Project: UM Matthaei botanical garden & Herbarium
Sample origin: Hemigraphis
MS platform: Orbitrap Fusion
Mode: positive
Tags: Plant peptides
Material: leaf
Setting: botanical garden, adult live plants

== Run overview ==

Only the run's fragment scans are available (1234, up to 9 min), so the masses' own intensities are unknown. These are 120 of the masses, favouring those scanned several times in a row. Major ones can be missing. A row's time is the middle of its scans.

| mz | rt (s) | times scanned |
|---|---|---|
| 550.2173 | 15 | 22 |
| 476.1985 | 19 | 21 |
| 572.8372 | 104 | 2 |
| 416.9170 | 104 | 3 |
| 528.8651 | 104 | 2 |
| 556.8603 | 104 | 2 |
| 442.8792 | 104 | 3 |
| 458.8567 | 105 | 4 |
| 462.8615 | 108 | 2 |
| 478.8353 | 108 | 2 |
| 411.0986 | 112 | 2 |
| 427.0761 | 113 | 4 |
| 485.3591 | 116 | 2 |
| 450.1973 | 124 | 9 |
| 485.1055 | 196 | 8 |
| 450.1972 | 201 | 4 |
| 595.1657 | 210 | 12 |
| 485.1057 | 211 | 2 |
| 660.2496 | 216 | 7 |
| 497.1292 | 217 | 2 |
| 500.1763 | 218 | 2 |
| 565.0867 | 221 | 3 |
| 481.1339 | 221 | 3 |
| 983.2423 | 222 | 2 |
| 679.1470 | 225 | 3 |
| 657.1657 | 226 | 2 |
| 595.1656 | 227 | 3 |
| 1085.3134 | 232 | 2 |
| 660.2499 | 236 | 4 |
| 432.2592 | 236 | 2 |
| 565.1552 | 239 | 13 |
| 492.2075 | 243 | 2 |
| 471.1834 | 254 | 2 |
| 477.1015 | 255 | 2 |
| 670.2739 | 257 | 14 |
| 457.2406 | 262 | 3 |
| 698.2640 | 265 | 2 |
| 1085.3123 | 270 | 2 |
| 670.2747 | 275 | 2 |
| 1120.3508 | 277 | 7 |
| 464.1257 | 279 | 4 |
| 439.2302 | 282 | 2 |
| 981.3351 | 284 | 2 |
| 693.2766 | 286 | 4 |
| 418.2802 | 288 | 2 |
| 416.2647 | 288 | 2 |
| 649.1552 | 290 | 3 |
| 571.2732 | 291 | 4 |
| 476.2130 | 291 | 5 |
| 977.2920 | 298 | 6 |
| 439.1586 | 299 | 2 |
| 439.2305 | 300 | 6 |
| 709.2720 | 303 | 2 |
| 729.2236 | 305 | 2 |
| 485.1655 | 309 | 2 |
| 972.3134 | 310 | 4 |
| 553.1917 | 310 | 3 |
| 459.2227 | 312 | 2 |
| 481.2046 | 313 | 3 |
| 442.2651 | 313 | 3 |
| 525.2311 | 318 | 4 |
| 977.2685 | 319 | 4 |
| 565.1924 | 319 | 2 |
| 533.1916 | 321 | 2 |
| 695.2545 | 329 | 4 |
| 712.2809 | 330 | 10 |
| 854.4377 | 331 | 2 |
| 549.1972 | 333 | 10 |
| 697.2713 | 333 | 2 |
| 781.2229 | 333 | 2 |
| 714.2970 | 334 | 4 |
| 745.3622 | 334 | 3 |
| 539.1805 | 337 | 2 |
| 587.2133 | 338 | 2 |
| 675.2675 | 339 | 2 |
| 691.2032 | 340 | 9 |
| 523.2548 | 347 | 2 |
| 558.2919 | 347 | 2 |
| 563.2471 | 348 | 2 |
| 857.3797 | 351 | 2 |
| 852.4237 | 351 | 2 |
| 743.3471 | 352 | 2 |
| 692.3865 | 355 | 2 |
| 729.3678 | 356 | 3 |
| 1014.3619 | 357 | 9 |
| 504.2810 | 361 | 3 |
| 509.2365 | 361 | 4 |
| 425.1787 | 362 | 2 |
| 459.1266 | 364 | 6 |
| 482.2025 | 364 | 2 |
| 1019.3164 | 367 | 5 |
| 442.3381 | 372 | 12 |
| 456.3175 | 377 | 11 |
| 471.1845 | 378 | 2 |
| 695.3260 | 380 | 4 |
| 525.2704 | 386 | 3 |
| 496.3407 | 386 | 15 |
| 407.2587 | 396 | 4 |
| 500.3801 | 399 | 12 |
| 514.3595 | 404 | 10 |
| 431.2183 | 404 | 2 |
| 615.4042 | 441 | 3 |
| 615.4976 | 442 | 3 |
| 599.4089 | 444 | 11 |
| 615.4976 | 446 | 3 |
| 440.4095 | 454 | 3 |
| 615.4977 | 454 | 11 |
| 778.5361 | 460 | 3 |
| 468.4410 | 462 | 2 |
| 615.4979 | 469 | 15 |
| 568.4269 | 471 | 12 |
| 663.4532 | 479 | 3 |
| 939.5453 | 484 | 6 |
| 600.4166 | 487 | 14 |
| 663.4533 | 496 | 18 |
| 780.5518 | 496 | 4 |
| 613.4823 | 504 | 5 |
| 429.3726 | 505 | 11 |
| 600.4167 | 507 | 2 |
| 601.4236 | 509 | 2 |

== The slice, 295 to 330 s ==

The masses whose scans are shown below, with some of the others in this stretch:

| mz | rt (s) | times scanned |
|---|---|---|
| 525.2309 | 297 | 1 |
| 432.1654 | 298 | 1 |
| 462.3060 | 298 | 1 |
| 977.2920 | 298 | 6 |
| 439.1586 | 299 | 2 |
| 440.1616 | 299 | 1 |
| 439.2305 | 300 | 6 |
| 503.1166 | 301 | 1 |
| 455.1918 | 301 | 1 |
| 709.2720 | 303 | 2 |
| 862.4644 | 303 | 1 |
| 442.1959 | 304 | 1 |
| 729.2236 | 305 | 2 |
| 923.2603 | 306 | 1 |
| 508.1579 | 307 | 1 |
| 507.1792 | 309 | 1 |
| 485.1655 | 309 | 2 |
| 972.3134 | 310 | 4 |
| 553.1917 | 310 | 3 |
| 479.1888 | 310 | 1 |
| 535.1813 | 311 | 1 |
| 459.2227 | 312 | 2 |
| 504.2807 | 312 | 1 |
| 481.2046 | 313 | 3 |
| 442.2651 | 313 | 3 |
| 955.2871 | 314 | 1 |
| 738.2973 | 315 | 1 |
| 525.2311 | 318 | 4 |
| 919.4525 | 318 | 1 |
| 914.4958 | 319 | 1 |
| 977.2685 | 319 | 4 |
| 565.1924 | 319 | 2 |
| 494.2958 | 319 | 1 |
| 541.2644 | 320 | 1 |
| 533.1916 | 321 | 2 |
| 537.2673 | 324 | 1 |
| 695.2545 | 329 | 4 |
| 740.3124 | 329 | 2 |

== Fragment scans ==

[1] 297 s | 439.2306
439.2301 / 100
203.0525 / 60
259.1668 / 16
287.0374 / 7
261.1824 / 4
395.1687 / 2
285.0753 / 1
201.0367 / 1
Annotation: C21H36NaO8+; most likely C21H36O8 as [M+Na]+. No structure assigned. Estimated probability 0.98. Likely class: Prenol lipids.
Annotated peaks:
  m/z 439.2301 C21H36NaO8+ precursor
  m/z 261.1824 C15H26NaO2+
  m/z 259.1668 C15H24NaO2+
  m/z 203.0525 C6H12NaO6+

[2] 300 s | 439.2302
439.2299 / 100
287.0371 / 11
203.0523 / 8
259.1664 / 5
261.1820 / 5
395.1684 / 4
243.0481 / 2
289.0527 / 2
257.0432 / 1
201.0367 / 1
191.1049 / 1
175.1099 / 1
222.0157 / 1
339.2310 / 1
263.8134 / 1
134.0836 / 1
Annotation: C21H36NaO8+; most likely C21H36O8 as [M+Na]+. No structure assigned. Estimated probability 0.99.
Annotated peaks:
  m/z 439.2299 C21H36NaO8+ precursor
  m/z 395.1684 C18H28NaO8+
  m/z 261.1820 C15H26NaO2+
  m/z 259.1664 C15H24NaO2+
  m/z 243.0481 C8H12NaO7+
  m/z 203.0523 C6H12NaO6+
  m/z 201.0367 C6H10NaO6+
  m/z 191.1049 C10H16NaO2+
  m/z 175.1099 C10H16NaO+

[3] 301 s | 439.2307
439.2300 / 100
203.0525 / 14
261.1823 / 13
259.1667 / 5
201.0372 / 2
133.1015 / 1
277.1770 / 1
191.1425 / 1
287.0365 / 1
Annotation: C21H36NaO8+; most likely C21H36O8 as [M+Na]+. No structure assigned. Estimated probability 0.99. Likely class: Prenol lipids.
Annotated peaks:
  m/z 439.2300 C21H36NaO8+ precursor
  m/z 277.1770 C15H26NaO3+
  m/z 261.1823 C15H26NaO2+
  m/z 259.1667 C15H24NaO2+
  m/z 203.0525 C6H12NaO6+
  m/z 201.0372 C6H10NaO6+
  m/z 191.1425 C13H19O+
  m/z 133.1015 C10H13+

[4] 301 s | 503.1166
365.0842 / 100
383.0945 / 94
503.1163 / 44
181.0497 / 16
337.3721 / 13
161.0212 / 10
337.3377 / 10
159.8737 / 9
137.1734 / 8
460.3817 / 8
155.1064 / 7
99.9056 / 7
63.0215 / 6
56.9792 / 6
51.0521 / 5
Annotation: C22H24NaO12+; most likely C22H24O12 as [M+Na]+. No structure assigned. Estimated probability 0.96.
Candidates for C22H24O12 [M+Na]+, with the chance of each:
  15% COc1cc(C(=O)OCC2OC(Oc3ccccc3C(=O)O)C(O)C(O)C2O)cc(OC)c1O (in silico)
  85% none of these
Annotated peaks:
  m/z 503.1163 C22H24NaO12+ precursor
  m/z 383.0945 C15H20NaO10+
  m/z 365.0842 C15H18NaO9+
  m/z 181.0497 C9H9O4+
  m/z 161.0212 C7H6NaO3+
  m/z 155.1064 C9H15O2+

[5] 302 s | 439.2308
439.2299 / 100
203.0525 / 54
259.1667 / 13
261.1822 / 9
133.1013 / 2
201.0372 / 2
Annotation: C21H36NaO8+; most likely C21H36O8 as [M+Na]+. No structure assigned. Estimated probability 1.00.
Annotated peaks:
  m/z 439.2299 C21H36NaO8+ precursor
  m/z 261.1822 C15H26NaO2+
  m/z 259.1667 C15H24NaO2+
  m/z 203.0525 C6H12NaO6+

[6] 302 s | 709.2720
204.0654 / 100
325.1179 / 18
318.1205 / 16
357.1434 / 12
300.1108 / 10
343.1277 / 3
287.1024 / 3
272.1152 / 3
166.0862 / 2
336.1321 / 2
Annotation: Ion formula probably C35H41N4O12+. Estimated probability 0.58.
Candidates for C35H40N4O12 [M+H]+, with the chance of each:
  12% COC(=O)C1C(=O)c2c([nH]c(Cc3[nH]c(C=O)c(C)c3CCO)c2C)C1c1[nH]c(CC2NC(=O)C(C(O)CO)=C2C(=O)O)c(C)c1CCC(=O)O (in silico)
  88% none of these
Annotated peaks:
  m/z 357.1434 C19H21N2O5+
  m/z 325.1179 C18H17N2O4+
  m/z 318.1205 C16H18N2O5+•
  m/z 300.1108 C16H16N2O4+•
  m/z 204.0654 C11H10NO3+

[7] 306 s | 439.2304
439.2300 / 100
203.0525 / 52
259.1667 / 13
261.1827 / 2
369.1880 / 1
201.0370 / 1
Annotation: C21H36NaO8+; most likely C21H36O8 as [M+Na]+. No structure assigned. Estimated probability 1.00.
Annotated peaks:
  m/z 439.2300 C21H36NaO8+ precursor
  m/z 261.1827 C15H26NaO2+
  m/z 259.1667 C15H24NaO2+
  m/z 203.0525 C6H12NaO6+

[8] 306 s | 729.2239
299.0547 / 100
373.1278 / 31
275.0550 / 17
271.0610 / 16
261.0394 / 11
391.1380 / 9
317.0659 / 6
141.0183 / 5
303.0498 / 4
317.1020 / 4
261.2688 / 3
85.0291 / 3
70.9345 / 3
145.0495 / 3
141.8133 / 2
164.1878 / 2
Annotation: C32H41O19+; most likely C32H40O19 as [M+H]+. No structure assigned. Estimated probability 0.76.
Annotated peaks:
  m/z 391.1380 C20H23O8+
  m/z 373.1278 C20H21O7+
  m/z 317.0659 C16H13O7+
  m/z 303.0498 C15H11O7+
  m/z 299.0547 C16H11O6+
  m/z 275.0550 C14H11O6+
  m/z 271.0610 C15H11O5+
  m/z 261.0394 C13H9O6+
  m/z 141.0183 C6H5O4+

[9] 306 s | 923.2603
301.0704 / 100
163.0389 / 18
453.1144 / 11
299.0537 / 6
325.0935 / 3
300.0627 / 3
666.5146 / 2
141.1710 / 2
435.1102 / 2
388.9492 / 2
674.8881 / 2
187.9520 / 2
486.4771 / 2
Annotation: Ion formula probably C43H48NaO21+. This ion alone may not settle the call. Estimated probability 0.53.
Annotated peaks:
  m/z 301.0704 C16H13O6+
  m/z 299.0537 C14H12NaO6+
  m/z 163.0389 C9H7O3+

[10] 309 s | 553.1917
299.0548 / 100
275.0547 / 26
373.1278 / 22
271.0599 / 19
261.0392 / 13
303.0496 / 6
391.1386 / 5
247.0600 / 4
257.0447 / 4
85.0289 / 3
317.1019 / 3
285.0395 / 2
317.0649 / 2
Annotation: Composition C26H33O13+; not identified further. Estimated probability 0.98.
Annotated peaks:
  m/z 391.1386 C20H23O8+
  m/z 373.1278 C20H21O7+
  m/z 303.0496 C15H11O7+
  m/z 299.0548 C16H11O6+
  m/z 275.0547 C14H11O6+
  m/z 271.0599 C15H11O5+
  m/z 261.0392 C13H9O6+
  m/z 247.0600 C13H11O5+

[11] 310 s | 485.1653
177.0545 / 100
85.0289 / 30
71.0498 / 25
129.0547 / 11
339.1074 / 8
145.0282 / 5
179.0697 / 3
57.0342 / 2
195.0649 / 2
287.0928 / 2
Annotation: Composition C22H29O12+; not identified further. Estimated probability 0.99.
Annotated peaks:
  m/z 339.1074 C16H19O8+
  m/z 177.0545 C10H9O3+
  m/z 145.0282 C9H5O2+
  m/z 129.0547 C6H9O3+
  m/z 85.0289 C4H5O2+
  m/z 71.0498 C4H7O+

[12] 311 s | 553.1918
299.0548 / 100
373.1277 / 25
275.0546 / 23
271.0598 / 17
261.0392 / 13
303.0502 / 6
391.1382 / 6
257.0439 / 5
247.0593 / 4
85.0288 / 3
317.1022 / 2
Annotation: Composition C26H33O13+; not identified further. Estimated probability 0.98.
Annotated peaks:
  m/z 391.1382 C20H23O8+
  m/z 373.1277 C20H21O7+
  m/z 303.0502 C15H11O7+
  m/z 299.0548 C16H11O6+
  m/z 275.0546 C14H11O6+
  m/z 271.0598 C15H11O5+
  m/z 261.0392 C13H9O6+
  m/z 257.0439 C14H9O5+

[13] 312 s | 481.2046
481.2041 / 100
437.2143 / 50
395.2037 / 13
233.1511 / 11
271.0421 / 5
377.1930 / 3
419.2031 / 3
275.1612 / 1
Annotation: C22H34NaO10+; most likely C22H34O10 as [M+Na]+. No structure assigned. Estimated probability 0.97.
Candidates for C22H34O10 [M+Na]+, with the chance of each:
  35% CC1=CC(=O)CC(C)(C)C1CCC(C)OC1OC(COC(=O)CC(=O)O)C(O)C(O)C1O
  65% none of these
Annotated peaks:
  m/z 481.2041 C22H34NaO10+ precursor
  m/z 437.2143 C21H34NaO8+
  m/z 419.2031 C21H32NaO7+
  m/z 395.2037 C19H32NaO7+
  m/z 377.1930 C19H30NaO6+
  m/z 271.0421 C9H12NaO8+
  m/z 233.1511 C13H22NaO2+

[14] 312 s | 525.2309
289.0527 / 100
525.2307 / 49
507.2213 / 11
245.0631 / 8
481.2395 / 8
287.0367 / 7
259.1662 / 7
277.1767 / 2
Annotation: C24H38NaO11+; most likely C24H38O11 as [M+Na]+. No structure assigned. Estimated probability 0.95.
Annotated peaks:
  m/z 525.2307 C24H38NaO11+ precursor
  m/z 507.2213 C24H36NaO10+
  m/z 481.2395 C23H38NaO9+
  m/z 289.0527 C9H14NaO9+
  m/z 287.0367 C9H12NaO9+
  m/z 259.1662 C15H24NaO2+
  m/z 245.0631 C8H14NaO7+

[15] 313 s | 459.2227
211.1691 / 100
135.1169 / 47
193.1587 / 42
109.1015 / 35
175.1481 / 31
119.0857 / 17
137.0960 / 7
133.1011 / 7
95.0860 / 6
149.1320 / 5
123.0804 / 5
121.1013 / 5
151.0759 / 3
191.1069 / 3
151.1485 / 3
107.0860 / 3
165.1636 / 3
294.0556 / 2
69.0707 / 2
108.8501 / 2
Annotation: Appears at about the same time as scan 13, and together they fit one molecule, C22H34O10, as [M+Na]+ there and [M+H]+ here. Tentatively CC1=CC(=O)CC(C)(C)C1CCC(C)OC1OC(COC(=O)CC(=O)O)C(O)C(O)C1O or a related isomer (C22H34O10, [M+H]+). Estimated probability 0.69.
Annotated peaks:
  m/z 211.1691 C13H23O2+
  m/z 193.1587 C13H21O+
  m/z 175.1481 C13H19+
  m/z 149.1320 C11H17+
  m/z 137.0960 C9H13O+
  m/z 135.1169 C10H15+
  m/z 133.1011 C10H13+
  m/z 123.0804 C8H11O+
  m/z 121.1013 C9H13+
  m/z 119.0857 C9H11+
  m/z 109.1015 C8H13+
  m/z 95.0860 C7H11+

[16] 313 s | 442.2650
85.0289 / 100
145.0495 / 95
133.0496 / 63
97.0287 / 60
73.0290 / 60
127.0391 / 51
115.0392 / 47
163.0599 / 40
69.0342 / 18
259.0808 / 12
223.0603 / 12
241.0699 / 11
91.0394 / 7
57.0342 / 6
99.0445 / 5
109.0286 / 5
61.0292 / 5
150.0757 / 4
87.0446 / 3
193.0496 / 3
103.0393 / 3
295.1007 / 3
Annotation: [M+NH4]+, C19H36O10, CCCCCCCCOC1OC(COC2OCC(O)C(O)C2O)C(O)C(O)C1O, 2-octoxy-6-[[(2S,3R,4S,5R)-3,4,5-trihydroxyoxan-2-yl]oxymethyl]oxane-3,4,5-triol [level 2] No standard was run, so an isomer is possible.
Annotated peaks:
  m/z 241.0699 C11H13O6+
  m/z 223.0603 C11H11O5+
  m/z 193.0496 C10H9O4+
  m/z 163.0599 C6H11O5+
  m/z 150.0757 C5H12NO4+
  m/z 145.0495 C6H9O4+
  m/z 133.0496 C5H9O4+
  m/z 127.0391 C6H7O3+
  m/z 115.0392 C5H7O3+
  m/z 109.0286 C6H5O2+
  m/z 103.0393 C4H7O3+
  m/z 99.0445 C5H7O2+
  m/z 97.0287 C5H5O2+
  m/z 91.0394 C3H7O3+
  m/z 87.0446 C4H7O2+
  m/z 85.0289 C4H5O2+
  m/z 73.0290 C3H5O2+
  m/z 69.0342 C4H5O+
  m/z 61.0292 C2H5O2+
  m/z 57.0342 C3H5O+

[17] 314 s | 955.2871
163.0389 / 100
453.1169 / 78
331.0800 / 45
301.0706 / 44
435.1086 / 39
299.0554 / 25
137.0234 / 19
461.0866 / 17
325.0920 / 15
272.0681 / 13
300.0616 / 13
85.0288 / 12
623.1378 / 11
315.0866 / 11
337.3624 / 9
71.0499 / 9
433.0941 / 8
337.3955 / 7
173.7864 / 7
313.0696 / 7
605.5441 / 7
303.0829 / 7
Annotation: Ion formula probably C44H52NaO22+. This ion alone may not settle the call. Estimated probability 0.51.
Annotated peaks:
  m/z 435.1086 C24H19O8+
  m/z 325.0920 C15H17O8+
  m/z 315.0866 C17H15O6+
  m/z 303.0829 C14H16NaO6+
  m/z 301.0706 C16H13O6+
  m/z 299.0554 C16H11O6+
  m/z 272.0681 C15H12O5+•
  m/z 163.0389 C9H7O3+
  m/z 137.0234 C7H5O3+
  m/z 85.0288 C4H5O2+
  m/z 71.0499 C4H7O+

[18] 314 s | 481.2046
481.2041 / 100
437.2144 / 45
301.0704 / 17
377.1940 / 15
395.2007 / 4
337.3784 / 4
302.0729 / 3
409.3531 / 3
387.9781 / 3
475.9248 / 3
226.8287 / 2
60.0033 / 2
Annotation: Appears at about the same time as scan 15, and together they fit one molecule, C22H34O10, as [M+H]+ there and [M+Na]+ here. That would make the ion C22H34NaO10+.
Candidates for C22H34O10 [M+Na]+, with the chance of each:
  15% CC1=CC(=O)CC(C)(C)C1CCC(C)OC1OC(COC(=O)CC(=O)O)C(O)C(O)C1O
  85% none of these
Annotated peaks:
  m/z 481.2041 C22H34NaO10+ precursor
  m/z 437.2144 C21H34NaO8+
  m/z 377.1940 C19H30NaO6+

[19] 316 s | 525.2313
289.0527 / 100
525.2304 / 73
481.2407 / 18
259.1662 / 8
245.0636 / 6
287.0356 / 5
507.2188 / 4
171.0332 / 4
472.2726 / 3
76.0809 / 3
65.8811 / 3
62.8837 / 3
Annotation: C24H38NaO11+; most likely C24H38O11 as [M+Na]+. No structure assigned. Estimated probability 0.94.
Annotated peaks:
  m/z 525.2304 C24H38NaO11+ precursor
  m/z 507.2188 C24H36NaO10+
  m/z 481.2407 C23H38NaO9+
  m/z 289.0527 C9H14NaO9+
  m/z 259.1662 C15H24NaO2+
  m/z 245.0636 C8H14NaO7+

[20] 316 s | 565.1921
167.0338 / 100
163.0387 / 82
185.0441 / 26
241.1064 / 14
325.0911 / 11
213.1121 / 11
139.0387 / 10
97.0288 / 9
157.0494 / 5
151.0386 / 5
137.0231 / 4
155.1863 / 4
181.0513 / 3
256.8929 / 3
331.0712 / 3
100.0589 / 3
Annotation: Composition C27H33O13+; not identified further. Estimated probability 0.97.
Annotated peaks:
  m/z 325.0911 C15H17O8+
  m/z 241.1064 C12H17O5+
  m/z 213.1121 C11H17O4+
  m/z 185.0441 C8H9O5+
  m/z 167.0338 C8H7O4+
  m/z 163.0387 C9H7O3+
  m/z 157.0494 C7H9O4+
  m/z 151.0386 C8H7O3+
  m/z 139.0387 C7H7O3+
  m/z 137.0231 C7H5O3+
  m/z 97.0288 C5H5O2+

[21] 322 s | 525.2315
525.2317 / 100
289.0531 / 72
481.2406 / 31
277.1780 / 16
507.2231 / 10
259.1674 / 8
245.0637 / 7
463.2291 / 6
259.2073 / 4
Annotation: C24H38NaO11+; most likely C24H38O11 as [M+Na]+. No structure assigned. Estimated probability 0.93.
Annotated peaks:
  m/z 525.2317 C24H38NaO11+ precursor
  m/z 507.2231 C24H36NaO10+
  m/z 481.2406 C23H38NaO9+
  m/z 463.2291 C23H36NaO8+
  m/z 289.0531 C9H14NaO9+
  m/z 277.1780 C15H26NaO3+
  m/z 259.1674 C15H24NaO2+
  m/z 245.0637 C8H14NaO7+

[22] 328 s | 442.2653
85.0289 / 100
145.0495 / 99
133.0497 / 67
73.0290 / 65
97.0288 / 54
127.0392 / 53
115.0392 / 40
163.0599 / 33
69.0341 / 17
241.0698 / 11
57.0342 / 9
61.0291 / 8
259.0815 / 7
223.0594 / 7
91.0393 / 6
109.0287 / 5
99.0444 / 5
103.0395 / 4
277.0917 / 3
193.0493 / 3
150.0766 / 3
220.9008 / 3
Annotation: Putatively 2-octoxy-6-[[(2S,3R,4S,5R)-3,4,5-trihydroxyoxan-2-yl]oxymethyl]oxane-3,4,5-triol (C19H36O10, [M+NH4]+): C1(COC2OCC(O)C(O)C2O)OC(OCCCCCCCC)C(O)C(O)C1O No standard was run, so an isomer is possible.
Annotated peaks:
  m/z 241.0698 C11H13O6+
  m/z 223.0594 C11H11O5+
  m/z 193.0493 C10H9O4+
  m/z 163.0599 C6H11O5+
  m/z 150.0766 C5H12NO4+
  m/z 145.0495 C6H9O4+
  m/z 133.0497 C5H9O4+
  m/z 127.0392 C6H7O3+
  m/z 115.0392 C5H7O3+
  m/z 109.0287 C6H5O2+
  m/z 103.0395 C4H7O3+
  m/z 99.0444 C5H7O2+
  m/z 97.0288 C5H5O2+
  m/z 91.0393 C3H7O3+
  m/z 85.0289 C4H5O2+
  m/z 73.0290 C3H5O2+
  m/z 69.0341 C4H5O+
  m/z 61.0291 C2H5O2+
  m/z 57.0342 C3H5O+

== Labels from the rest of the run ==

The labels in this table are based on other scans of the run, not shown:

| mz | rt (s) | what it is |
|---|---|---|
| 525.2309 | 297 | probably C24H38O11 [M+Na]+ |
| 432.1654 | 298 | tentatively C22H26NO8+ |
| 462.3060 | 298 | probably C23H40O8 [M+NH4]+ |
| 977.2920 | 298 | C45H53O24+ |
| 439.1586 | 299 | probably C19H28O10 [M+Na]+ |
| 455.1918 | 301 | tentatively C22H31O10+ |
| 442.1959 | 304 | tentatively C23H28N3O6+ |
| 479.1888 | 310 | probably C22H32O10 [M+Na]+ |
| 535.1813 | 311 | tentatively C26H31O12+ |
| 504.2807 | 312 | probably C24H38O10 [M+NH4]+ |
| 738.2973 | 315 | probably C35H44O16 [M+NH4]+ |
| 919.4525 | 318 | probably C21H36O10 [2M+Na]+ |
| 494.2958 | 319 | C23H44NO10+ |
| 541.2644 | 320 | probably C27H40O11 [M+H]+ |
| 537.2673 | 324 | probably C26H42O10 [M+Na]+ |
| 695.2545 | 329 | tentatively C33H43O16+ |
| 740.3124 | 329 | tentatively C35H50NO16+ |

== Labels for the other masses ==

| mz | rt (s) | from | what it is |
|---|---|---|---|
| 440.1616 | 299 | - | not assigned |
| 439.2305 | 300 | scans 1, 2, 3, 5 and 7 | probably C21H36O8 [M+Na]+ |
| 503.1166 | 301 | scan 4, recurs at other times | probably C22H24O12 [M+Na]+ (perhaps background, or a peak's tail) |
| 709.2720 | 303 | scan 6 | tentatively C35H41N4O12+ |
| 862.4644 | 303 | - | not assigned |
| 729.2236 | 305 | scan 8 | probably C32H40O19 [M+H]+ |
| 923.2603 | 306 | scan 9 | tentatively C43H48NaO21+ |
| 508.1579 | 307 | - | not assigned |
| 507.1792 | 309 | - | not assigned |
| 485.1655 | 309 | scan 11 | C22H29O12+ |
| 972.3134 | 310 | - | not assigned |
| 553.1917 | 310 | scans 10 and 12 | C26H33O13+ |
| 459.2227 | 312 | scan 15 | tentatively CC1=CC(=O)CC(C)(C)C1CCC(C)OC1OC(COC(=O)CC(=O)O)C(O)C(O)C1O or an isomer, C22H34O10 [M+H]+ |
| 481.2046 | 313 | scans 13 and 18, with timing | probably [M+Na]+ of the molecule that gives 459.2227 (C22H34O10) |
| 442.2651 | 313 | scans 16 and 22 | putatively 2-octoxy-6-[[(2S,3R,4S,5R)-3,4,5-trihydroxyoxan-2-yl]oxymethyl]oxane-3,4,5-triol or an isomer, C19H36O10 [M+NH4]+ |
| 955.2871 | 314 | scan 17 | tentatively C44H52NaO22+ |
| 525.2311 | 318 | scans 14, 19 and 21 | probably C24H38O11 [M+Na]+ |
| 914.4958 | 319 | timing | probably [2M+NH4]+ of the molecule that gives 919.4525 (C21H36O10) |
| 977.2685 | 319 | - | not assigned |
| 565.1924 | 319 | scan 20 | C27H33O13+ |
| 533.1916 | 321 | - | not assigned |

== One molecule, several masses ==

- At 312 s, 2 masses probably come from one molecule, tentatively CC1=CC(=O)CC(C)(C)C1CCC(C)OC1OC(COC(=O)CC(=O)O)C(O)C(O)C1O or an isomer (C22H34O10): 459.2227 [M+H]+ and 481.2046 [M+Na]+.
- At 318 s, 2 masses probably come from one molecule, C21H36O10: 919.4525 [2M+Na]+ and 914.4958 [2M+NH4]+.